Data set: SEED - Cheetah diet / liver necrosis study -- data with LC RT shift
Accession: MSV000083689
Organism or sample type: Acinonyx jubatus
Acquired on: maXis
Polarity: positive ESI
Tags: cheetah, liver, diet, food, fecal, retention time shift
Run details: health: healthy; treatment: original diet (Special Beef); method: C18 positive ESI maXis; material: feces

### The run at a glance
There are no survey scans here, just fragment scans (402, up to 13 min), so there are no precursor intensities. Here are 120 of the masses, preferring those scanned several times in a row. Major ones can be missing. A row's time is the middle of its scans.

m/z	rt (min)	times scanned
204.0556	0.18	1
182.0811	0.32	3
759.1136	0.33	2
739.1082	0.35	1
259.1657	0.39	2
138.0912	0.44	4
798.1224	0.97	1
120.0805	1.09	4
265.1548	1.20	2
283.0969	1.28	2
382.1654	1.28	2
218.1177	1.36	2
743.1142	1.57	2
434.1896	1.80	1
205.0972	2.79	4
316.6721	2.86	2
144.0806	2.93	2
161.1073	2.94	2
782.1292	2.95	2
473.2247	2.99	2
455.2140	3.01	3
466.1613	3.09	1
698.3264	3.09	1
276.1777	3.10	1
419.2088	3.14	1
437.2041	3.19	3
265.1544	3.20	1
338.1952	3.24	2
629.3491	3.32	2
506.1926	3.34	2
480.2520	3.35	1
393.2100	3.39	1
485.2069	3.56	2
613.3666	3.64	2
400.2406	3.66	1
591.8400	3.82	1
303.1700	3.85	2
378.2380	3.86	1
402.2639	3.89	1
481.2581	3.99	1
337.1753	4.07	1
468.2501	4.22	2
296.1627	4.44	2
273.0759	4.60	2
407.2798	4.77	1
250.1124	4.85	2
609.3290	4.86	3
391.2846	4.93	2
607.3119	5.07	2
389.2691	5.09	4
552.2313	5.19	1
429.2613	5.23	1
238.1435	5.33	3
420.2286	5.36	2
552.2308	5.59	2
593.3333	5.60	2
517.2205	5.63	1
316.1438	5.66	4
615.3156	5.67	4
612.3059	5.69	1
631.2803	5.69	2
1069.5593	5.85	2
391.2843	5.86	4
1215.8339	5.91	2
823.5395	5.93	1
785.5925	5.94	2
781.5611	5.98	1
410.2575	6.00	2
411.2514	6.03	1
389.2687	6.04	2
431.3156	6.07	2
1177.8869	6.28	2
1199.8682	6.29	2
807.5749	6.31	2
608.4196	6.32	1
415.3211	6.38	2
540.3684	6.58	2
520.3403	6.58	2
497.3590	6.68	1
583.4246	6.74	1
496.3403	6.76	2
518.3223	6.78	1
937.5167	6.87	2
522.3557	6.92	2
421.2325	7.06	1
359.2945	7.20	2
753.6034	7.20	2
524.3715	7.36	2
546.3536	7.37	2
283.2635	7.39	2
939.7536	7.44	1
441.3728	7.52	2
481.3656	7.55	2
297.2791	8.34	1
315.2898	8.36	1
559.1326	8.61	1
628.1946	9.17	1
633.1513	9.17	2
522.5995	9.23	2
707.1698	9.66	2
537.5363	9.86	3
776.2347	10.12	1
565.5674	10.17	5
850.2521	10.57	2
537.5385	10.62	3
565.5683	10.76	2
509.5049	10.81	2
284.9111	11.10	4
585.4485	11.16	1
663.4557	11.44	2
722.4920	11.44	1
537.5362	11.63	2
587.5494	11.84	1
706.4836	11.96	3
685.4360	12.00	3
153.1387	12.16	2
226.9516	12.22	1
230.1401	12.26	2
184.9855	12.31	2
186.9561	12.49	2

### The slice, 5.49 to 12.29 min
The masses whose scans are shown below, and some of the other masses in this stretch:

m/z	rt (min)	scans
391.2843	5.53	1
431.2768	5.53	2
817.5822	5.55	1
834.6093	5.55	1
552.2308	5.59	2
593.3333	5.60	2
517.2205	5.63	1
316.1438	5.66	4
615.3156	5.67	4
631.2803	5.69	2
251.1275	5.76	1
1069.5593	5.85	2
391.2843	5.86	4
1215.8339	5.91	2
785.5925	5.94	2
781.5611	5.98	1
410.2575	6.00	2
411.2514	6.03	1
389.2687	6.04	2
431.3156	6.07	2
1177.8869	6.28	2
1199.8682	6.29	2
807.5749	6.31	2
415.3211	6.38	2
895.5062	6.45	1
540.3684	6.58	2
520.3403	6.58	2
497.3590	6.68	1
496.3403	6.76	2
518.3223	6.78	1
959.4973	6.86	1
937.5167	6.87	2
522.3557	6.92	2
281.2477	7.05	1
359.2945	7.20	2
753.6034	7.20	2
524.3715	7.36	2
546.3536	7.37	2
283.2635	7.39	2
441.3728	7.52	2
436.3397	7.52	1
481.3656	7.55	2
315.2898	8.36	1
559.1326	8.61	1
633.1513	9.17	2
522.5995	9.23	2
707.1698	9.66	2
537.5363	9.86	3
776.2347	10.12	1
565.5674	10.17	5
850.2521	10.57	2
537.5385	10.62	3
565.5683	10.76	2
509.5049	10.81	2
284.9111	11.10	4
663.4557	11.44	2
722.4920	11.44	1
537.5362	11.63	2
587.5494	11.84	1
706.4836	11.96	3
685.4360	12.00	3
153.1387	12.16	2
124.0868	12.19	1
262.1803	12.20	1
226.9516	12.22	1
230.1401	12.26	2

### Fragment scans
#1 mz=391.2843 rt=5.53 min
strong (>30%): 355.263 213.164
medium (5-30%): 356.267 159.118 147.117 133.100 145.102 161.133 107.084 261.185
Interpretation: Neutral formula C24H40O5 ([M+H-H2O]+); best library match cholic acid, SMILES C(CC(=O)O)C(C)C1CCC2C3C(O)CC4CC(O)CCC4(C)C3CC(O)C12C. Ambiguous: CC(CCC(=O)O)C1CCC2(O)C3C(O)CC4CC(O)CCC4(C)C3CCC12C fits too. Belongs to Lipids and lipid-like molecules / Steroids and steroid derivatives.
Peak assignments: m/z 355.263 C24H35O2+ (loss of 2 H2O) | m/z 261.185 C17H25O2+ (loss of C7H14O2) | m/z 213.164 C16H21+ (loss of C8H18O4) | m/z 161.133 C12H17+ | m/z 159.118 C12H15+ | m/z 147.117 C11H15+ | m/z 145.102 C11H13+ | m/z 133.100 C10H13+

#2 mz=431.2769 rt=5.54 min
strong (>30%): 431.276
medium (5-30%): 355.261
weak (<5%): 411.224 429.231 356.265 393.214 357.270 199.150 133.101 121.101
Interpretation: Comes out with scan 1, and the two masses fit one molecule, C24H40O5, as [M+H-H2O]+ there and [M+Na]+ here. [M+Na]+ of C24H40O5: cholic acid, CC(CCC(=O)O)C1CCC2C3C(O)CC4CC(O)CCC4(C)C3CC(O)C12C, or an isomer much like it.

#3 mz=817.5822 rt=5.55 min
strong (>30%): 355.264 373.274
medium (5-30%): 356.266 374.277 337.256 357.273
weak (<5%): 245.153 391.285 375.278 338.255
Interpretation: Comes out with scan 1, and the two masses fit one molecule, C24H40O5, as [M+H-H2O]+ there and [2M+H]+ here. The ion is then C48H81O10+.
Peak assignments: m/z 373.274 C24H37O3+ | m/z 355.264 C24H35O2+

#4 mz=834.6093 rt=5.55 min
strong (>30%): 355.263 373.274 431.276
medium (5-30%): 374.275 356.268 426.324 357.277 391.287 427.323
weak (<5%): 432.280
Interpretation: Appears at about the same time as scan 1, and together they fit one molecule, C24H40O5, as [M+H-H2O]+ there and [2M+NH4]+ here. So this ion is probably C48H84NO10+.
Peak assignments: m/z 373.274 C24H37O3+ | m/z 355.263 C24H35O2+

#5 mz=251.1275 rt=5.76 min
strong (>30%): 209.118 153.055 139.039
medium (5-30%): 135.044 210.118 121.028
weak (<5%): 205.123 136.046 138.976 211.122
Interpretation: Likely formula C14H18O4 ([M+H]+, ion C14H19O4+). (p = 0.79).
Peak assignments: m/z 209.118 C12H17O3+ (loss of C2H2O) | m/z 153.055 C8H9O3+ (loss of C6H10O) | m/z 139.039 C7H7O3+ (loss of C7H12O) | m/z 135.044 C8H7O2+ (loss of C6H12O2) | m/z 121.028 C7H5O2+ (loss of C7H14O2)

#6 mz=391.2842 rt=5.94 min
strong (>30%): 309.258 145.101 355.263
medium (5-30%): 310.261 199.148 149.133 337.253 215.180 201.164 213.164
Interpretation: [M+H]+ of 12-Ketolithocholic acid (C24H38O4); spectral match. OC1CCC2(C)C(CCC3C2CC(=O)C2(C)C(C(C)CCC(=O)O)CCC32)C1. Compound class: Lipids and lipid-like molecules / Steroids and steroid derivatives.
Peak assignments: m/z 355.263 C24H35O2+ (loss of 2 H2O) | m/z 337.253 C24H33O+ (loss of 3 H2O) | m/z 309.258 C23H33+ | m/z 215.180 C16H23+ (loss of C8H16O4) | m/z 213.164 C16H21+ (loss of C8H18O4) | m/z 201.164 C15H21+ (loss of C9H18O4) | m/z 199.148 C15H19+ (loss of C9H20O4) | m/z 149.133 C11H17+ | m/z 145.101 C11H13+

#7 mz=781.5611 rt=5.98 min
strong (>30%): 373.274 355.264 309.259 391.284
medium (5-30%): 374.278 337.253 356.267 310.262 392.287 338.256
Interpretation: Ion formula C48H77O8+; adduct and structure open. (p = 1.00). Likely class: Steroids and steroid derivatives.
Peak assignments: m/z 391.284 C24H39O4+ | m/z 373.274 C24H37O3+ | m/z 355.264 C24H35O2+ | m/z 337.253 C24H33O+

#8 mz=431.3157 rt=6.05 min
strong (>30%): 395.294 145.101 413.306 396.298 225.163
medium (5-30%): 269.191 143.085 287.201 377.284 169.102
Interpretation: Ion formula C27H43O4+; adduct and structure open. (p = 1.00). Likely class: Steroids and steroid derivatives.
Peak assignments: m/z 395.294 C27H39O2+ (loss of 2 H2O) | m/z 377.284 C27H37O+ (loss of 3 H2O) | m/z 287.201 C19H27O2+ (loss of C8H16O2) | m/z 269.191 C19H25O+ (loss of C8H18O3) | m/z 225.163 C17H21+ | m/z 145.101 C11H13+ | m/z 143.085 C11H11+

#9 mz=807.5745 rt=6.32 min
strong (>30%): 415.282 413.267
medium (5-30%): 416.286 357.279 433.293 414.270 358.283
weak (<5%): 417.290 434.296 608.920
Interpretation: Ion formula C48H80NaO8+; adduct and structure open. (p = 1.00). Likely class: Steroids and steroid derivatives.
Peak assignments: m/z 415.282 C24H40NaO4+ | m/z 413.267 C24H38NaO4+ | m/z 357.279 C24H37O2+

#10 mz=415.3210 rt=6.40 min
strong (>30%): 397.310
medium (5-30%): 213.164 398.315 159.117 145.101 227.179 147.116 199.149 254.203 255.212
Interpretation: Ion formula C27H43O3+; adduct and structure open. (p = 1.00). Likely class: Steroids and steroid derivatives.
Peak assignments: m/z 397.310 C27H41O2+ (loss of H2O) | m/z 254.203 C19H26+• | m/z 227.179 C17H23+ (loss of C10H20O3) | m/z 213.164 C16H21+ | m/z 159.117 C12H15+ | m/z 147.116 C11H15+ | m/z 145.101 C11H13+

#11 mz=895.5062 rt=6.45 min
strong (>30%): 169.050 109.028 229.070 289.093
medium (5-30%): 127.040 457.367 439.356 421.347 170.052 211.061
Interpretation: Ion formula C47H75O16+; adduct and structure open. (p = 0.94). Likely class: Prenol lipids.
Peak assignments: m/z 457.367 C30H49O3+ | m/z 439.356 C30H47O2+ | m/z 229.070 C10H13O6+ | m/z 211.061 C10H11O5+ | m/z 169.050 C8H9O4+ | m/z 127.040 C6H7O3+ | m/z 109.028 C6H5O2+

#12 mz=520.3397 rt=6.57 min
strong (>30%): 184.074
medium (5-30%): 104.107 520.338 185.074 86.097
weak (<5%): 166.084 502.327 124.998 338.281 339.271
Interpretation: [M+H]+ of LPC 18:2, C26H50NO7P (rule-based lipid annotation). The chain is known only by its carbons and double bonds.
Peak assignments: m/z 520.338 C26H51NO7P+ precursor | m/z 502.327 C26H49NO6P+ (loss of H2O) | m/z 184.074 C5H15NO4P+ | m/z 104.107 C5H14NO+

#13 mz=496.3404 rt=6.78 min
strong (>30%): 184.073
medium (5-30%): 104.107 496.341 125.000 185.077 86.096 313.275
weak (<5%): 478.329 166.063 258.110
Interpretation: Level 3: LPC 16:0 | C24H50NO7P | [M+H]+. Branching and the place of the chain on the backbone are not determined.
Peak assignments: m/z 496.341 C24H51NO7P+ precursor | m/z 184.073 C5H15NO4P+ | m/z 125.000 C2H6O4P+ | m/z 104.107 C5H14NO+ | m/z 86.096 C5H12N+

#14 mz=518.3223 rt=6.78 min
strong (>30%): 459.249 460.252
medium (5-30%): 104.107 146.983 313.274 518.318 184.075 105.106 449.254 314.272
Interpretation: Appears at about the same time as scan 13, and together they fit one molecule, C24H50NO7P, as [M+H]+ there and [M+Na]+ here. [M+Na]+ of LPC 16:0, C24H50NO7P. (p = 0.96).
Peak assignments: m/z 518.318 C24H50NNaO7P+ precursor | m/z 459.249 C21H41NaO7P+ (loss of C3H9N) | m/z 313.274 C19H37O3+ | m/z 146.983 C4H4O4P+ | m/z 104.107 C5H14NO+

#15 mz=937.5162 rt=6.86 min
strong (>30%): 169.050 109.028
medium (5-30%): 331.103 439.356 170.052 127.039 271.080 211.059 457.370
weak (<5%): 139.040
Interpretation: Ion formula C49H77O17+; adduct and structure open. (p = 0.94). Likely class: Prenol lipids.
Peak assignments: m/z 439.356 C30H47O2+ | m/z 331.103 C14H19O9+ | m/z 271.080 C12H15O7+ | m/z 211.059 C10H11O5+ | m/z 169.050 C8H9O4+ | m/z 139.040 C7H7O3+ | m/z 127.039 C6H7O3+ | m/z 109.028 C6H5O2+

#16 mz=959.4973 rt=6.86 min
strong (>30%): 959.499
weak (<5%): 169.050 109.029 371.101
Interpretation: Likely formula C49H76O17 ([M+Na]+, ion C49H76NaO17+). This ion alone may not settle the call. (p = 0.92).
Peak assignments: m/z 959.499 C49H76NaO17+ precursor | m/z 169.050 C8H9O4+ | m/z 109.029 C6H5O2+

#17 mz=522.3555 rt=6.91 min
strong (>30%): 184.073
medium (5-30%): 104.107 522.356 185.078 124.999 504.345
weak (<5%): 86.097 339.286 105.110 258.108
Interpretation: Lipid: LPC 18:1 (C26H52NO7P, [M+H]+). The chain is known only by its carbons and double bonds.
Peak assignments: m/z 522.356 C26H53NO7P+ precursor | m/z 504.345 C26H51NO6P+ (loss of H2O) | m/z 184.073 C5H15NO4P+ | m/z 124.999 C2H6O4P+ | m/z 104.107 C5H14NO+

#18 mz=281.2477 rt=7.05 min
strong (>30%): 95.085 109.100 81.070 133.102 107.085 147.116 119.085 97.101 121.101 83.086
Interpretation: Ion formula C18H33O2+; adduct and structure open. (p = 1.00). Likely class: Fatty Acyls.
Peak assignments: m/z 147.116 C11H15+ | m/z 133.102 C10H13+ | m/z 121.101 C9H13+ (loss of C9H20O2) | m/z 119.085 C9H11+ | m/z 109.100 C8H13+ (loss of C10H20O2) | m/z 107.085 C8H11+ (loss of C10H22O2) | m/z 97.101 C7H13+ (loss of C11H20O2) | m/z 95.085 C7H11+ (loss of C11H22O2) | m/z 83.086 C6H11+ (loss of C12H22O2) | m/z 81.070 C6H9+

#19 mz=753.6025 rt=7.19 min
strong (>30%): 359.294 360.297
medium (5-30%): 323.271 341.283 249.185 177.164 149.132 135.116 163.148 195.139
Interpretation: Ion formula C48H81O6+; adduct and structure open. (p = 1.00). Likely class: Steroids and steroid derivatives.
Peak assignments: m/z 359.294 C24H39O2+ | m/z 341.283 C24H37O+ | m/z 249.185 C16H25O2+ | m/z 177.164 C13H21+ | m/z 163.148 C12H19+ | m/z 149.132 C11H17+ | m/z 135.116 C10H15+

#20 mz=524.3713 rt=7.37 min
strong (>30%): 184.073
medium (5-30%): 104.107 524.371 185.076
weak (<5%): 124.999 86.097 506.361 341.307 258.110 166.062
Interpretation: Fragments are those of a lysophosphatidylcholine. Mass fits LPC 18:0, C26H54NO7P, as [M+H]+. The spectrum gives chain length, not branching or attachment site.
Peak assignments: m/z 524.371 C26H55NO7P+ precursor | m/z 184.073 C5H15NO4P+ | m/z 124.999 C2H6O4P+ | m/z 104.107 C5H14NO+

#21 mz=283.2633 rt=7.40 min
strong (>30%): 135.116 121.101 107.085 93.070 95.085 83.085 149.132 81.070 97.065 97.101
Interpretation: Ion formula C18H35O2+; adduct and structure open. (p = 1.00). Likely class: Fatty Acyls.
Peak assignments: m/z 149.132 C11H17+ | m/z 135.116 C10H15+ | m/z 121.101 C9H13+ | m/z 107.085 C8H11+ | m/z 97.101 C7H13+ (loss of C11H22O2) | m/z 97.065 C6H9O+ (loss of C12H26O) | m/z 95.085 C7H11+ (loss of C11H24O2) | m/z 93.070 C7H9+ | m/z 83.085 C6H11+ | m/z 81.070 C6H9+

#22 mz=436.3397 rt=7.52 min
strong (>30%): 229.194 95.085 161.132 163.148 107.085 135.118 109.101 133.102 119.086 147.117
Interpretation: Likely formula C24H47NO4 ([M+Na]+, ion C24H47NNaO4+). (p = 0.87). Likely class: Carboxylic acids and derivatives. This ion alone may not settle the call.
Peak assignments: m/z 229.194 C17H25+ | m/z 163.148 C12H19+ | m/z 161.132 C12H17+ | m/z 147.117 C11H15+ | m/z 133.102 C10H13+ | m/z 119.086 C9H11+ | m/z 109.101 C8H13+ | m/z 107.085 C8H11+ | m/z 95.085 C7H11+

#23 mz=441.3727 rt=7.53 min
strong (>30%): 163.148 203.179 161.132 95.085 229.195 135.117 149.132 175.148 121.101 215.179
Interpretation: C30H48O2, seen as [M+H]+. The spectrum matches Soyaspongenol C, CC1(C)C=CC2(C)CCC3(C)C(=CCC4C5(C)CCC(O)C(C)(CO)C5CCC43C)C2C1 (MSI level 2). Regioisomers cannot be ruled out by MS2. Compound class: Prenol lipids.
Peak assignments: m/z 229.195 C17H25+ | m/z 215.179 C16H23+ | m/z 203.179 C15H23+ | m/z 175.148 C13H19+ | m/z 163.148 C12H19+ | m/z 161.132 C12H17+ | m/z 149.132 C11H17+ | m/z 135.117 C10H15+ | m/z 121.101 C9H13+ | m/z 95.085 C7H11+

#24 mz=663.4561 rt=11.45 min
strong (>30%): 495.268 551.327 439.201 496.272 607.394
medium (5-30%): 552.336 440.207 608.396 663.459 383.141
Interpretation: [M+H]+ of Tris(2,4-di-tert-butylphenyl)phosphate (C42H63O4P); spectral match. CC(C)(C)c1ccc(OP(=O)(Oc2ccc(C(C)(C)C)cc2C(C)(C)C)Oc2ccc(C(C)(C)C)cc2C(C)(C)C)c(C(C)(C)C)c1. (Organic phosphoric acids and derivatives).
Peak assignments: m/z 663.459 C42H64O4P+ precursor | m/z 552.336 C34H49O4P+• | m/z 551.327 C34H48O4P+ (loss of C8H16) | m/z 439.201 C26H32O4P+ | m/z 383.141 C22H24O4P+

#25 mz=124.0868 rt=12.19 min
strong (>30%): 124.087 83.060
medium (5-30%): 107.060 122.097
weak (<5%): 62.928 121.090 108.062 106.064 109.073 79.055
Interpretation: Ion formula C6H10N3+; adduct and structure open. (p = 1.00). Likely class: Diazines. Possibly formed in the source.
Peak assignments: m/z 124.087 C6H10N3+ precursor | m/z 107.060 C6H7N2+ (loss of NH3) | m/z 83.060 C4H7N2+ (loss of C2H3N)

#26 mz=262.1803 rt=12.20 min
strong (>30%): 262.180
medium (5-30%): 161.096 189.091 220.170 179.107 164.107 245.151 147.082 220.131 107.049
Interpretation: Ion formula C16H24NO2+; adduct and structure open. (p = 0.99).
Peak assignments: m/z 262.180 C16H24NO2+ precursor | m/z 220.170 C14H22NO+ (loss of C2H2O) | m/z 189.091 C12H13O2+ (loss of C4H11N) | m/z 179.107 C11H15O2+ (loss of C5H9N) | m/z 164.107 C10H14NO+ (loss of C6H10O) | m/z 161.096 C11H13O+ (loss of C5H11NO) | m/z 107.049 C7H7O+ (loss of C9H17NO)

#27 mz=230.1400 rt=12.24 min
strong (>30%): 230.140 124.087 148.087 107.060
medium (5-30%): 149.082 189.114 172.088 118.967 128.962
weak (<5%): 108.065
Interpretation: Ion formula C12H16N5+; adduct and structure open. (p = 1.00). Likely class: Diazines.
Peak assignments: m/z 230.140 C12H16N5+ precursor | m/z 189.114 C10H13N4+ (loss of C2H3N) | m/z 149.082 C7H9N4+ (loss of C5H7N) | m/z 148.087 C8H10N3+ (loss of C4H6N2) | m/z 124.087 C6H10N3+ (loss of C6H6N2) | m/z 107.060 C6H7N2+ (loss of C6H9N3)

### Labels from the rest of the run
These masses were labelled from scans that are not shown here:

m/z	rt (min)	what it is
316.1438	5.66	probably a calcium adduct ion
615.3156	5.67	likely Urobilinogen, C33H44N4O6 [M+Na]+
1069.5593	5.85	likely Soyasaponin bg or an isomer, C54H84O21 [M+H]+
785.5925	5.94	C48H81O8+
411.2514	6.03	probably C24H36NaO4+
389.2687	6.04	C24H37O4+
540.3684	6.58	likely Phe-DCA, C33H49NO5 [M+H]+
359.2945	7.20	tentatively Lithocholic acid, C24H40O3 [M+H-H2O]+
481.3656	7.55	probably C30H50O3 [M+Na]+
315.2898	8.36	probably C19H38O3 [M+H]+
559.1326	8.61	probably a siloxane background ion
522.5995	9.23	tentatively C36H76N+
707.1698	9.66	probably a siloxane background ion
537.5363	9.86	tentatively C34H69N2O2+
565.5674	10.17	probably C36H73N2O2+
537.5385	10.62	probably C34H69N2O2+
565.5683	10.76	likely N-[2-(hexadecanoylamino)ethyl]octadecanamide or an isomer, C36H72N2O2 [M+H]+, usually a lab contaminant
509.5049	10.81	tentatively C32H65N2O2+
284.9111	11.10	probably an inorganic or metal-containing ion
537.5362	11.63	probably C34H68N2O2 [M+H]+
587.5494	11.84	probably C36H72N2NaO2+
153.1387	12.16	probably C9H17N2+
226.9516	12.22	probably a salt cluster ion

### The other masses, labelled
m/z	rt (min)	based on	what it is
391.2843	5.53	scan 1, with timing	probably [M+H-H2O]+ of the molecule that gives 431.2768 (likely cholic acid or an isomer)
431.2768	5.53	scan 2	likely cholic acid or an isomer, C24H40O5 [M+Na]+
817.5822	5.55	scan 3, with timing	probably [2M+H]+ of the molecule that gives 431.2768 (likely cholic acid or an isomer)
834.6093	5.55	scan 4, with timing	probably [2M+NH4]+ of the molecule that gives 431.2768 (likely cholic acid or an isomer)
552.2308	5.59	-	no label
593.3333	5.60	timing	probably [M+H]+ of the molecule that gives 615.3156 (likely Urobilinogen)
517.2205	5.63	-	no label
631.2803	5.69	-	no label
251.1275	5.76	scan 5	probably C14H18O4 [M+H]+
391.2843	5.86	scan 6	putatively 12-Ketolithocholic acid, C24H38O4 [M+H]+
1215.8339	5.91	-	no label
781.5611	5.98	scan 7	C48H77O8+
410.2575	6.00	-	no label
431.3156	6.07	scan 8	C27H43O4+
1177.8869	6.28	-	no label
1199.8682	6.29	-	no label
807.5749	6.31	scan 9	C48H80NaO8+
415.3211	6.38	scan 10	C27H43O3+
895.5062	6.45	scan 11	C47H75O16+
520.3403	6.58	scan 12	LPC 18:2, C26H50NO7P [M+H]+
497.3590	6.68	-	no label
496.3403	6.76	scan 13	LPC 16:0, C24H50NO7P [M+H]+
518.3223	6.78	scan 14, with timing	probably [M+Na]+ of the molecule that gives 496.3403 (LPC 16:0)
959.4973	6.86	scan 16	probably C49H76O17 [M+Na]+
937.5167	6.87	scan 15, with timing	probably [M+H]+ of the molecule that gives 959.4973 (C49H76O17)
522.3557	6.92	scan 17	LPC 18:1, C26H52NO7P [M+H]+
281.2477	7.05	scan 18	C18H33O2+
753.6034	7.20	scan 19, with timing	probably [2M+H]+ of the molecule that gives 359.2945 (tentatively Lithocholic acid)
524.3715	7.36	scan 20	LPC 18:0, C26H54NO7P [M+H]+
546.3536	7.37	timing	probably [M+Na]+ of the molecule that gives 524.3715 (LPC 18:0)
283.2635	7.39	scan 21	C18H35O2+
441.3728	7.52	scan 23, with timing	putatively Soyaspongenol C, C30H48O2 [M+H]+, though it may just be [M+H-H2O]+ of the molecule that gives 481.3656 (C30H50O3)
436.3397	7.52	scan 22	probably C24H47NO4 [M+Na]+
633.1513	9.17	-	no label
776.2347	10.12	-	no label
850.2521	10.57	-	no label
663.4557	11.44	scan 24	putatively Tris(2,4-di-tert-butylphenyl)phosphate, C42H63O4P [M+H]+, usually a lab contaminant
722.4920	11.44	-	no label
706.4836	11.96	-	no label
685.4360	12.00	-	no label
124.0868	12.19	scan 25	C6H10N3+
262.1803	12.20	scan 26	C16H24NO2+
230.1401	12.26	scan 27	C12H16N5+

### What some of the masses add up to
- At 5.53 min, 4 masses probably come from one molecule, likely cholic acid or an isomer (C24H40O5): 431.2768 [M+Na]+, 391.2843 [M+H-H2O]+, 817.5822 [2M+H]+ and 834.6093 [2M+NH4]+.
- At 5.67 min, 2 masses probably come from one molecule, likely Urobilinogen (C33H44N4O6): 615.3156 [M+Na]+ and 593.3333 [M+H]+.
- At 6.76 min, 2 masses probably come from one molecule, LPC 16:0 (C24H50NO7P): 496.3403 [M+H]+ and 518.3223 [M+Na]+.
- At 6.86 min, 2 masses probably come from one molecule, C49H76O17: 959.4973 [M+Na]+ and 937.5167 [M+H]+.
- At 7.20 min, 2 masses probably come from one molecule, tentatively Lithocholic acid (C24H40O3): 359.2945 [M+H-H2O]+ and 753.6034 [2M+H]+.
- At 7.36 min, 2 masses probably come from one molecule, LPC 18:0 (C26H54NO7P): 524.3715 [M+H]+ and 546.3536 [M+Na]+.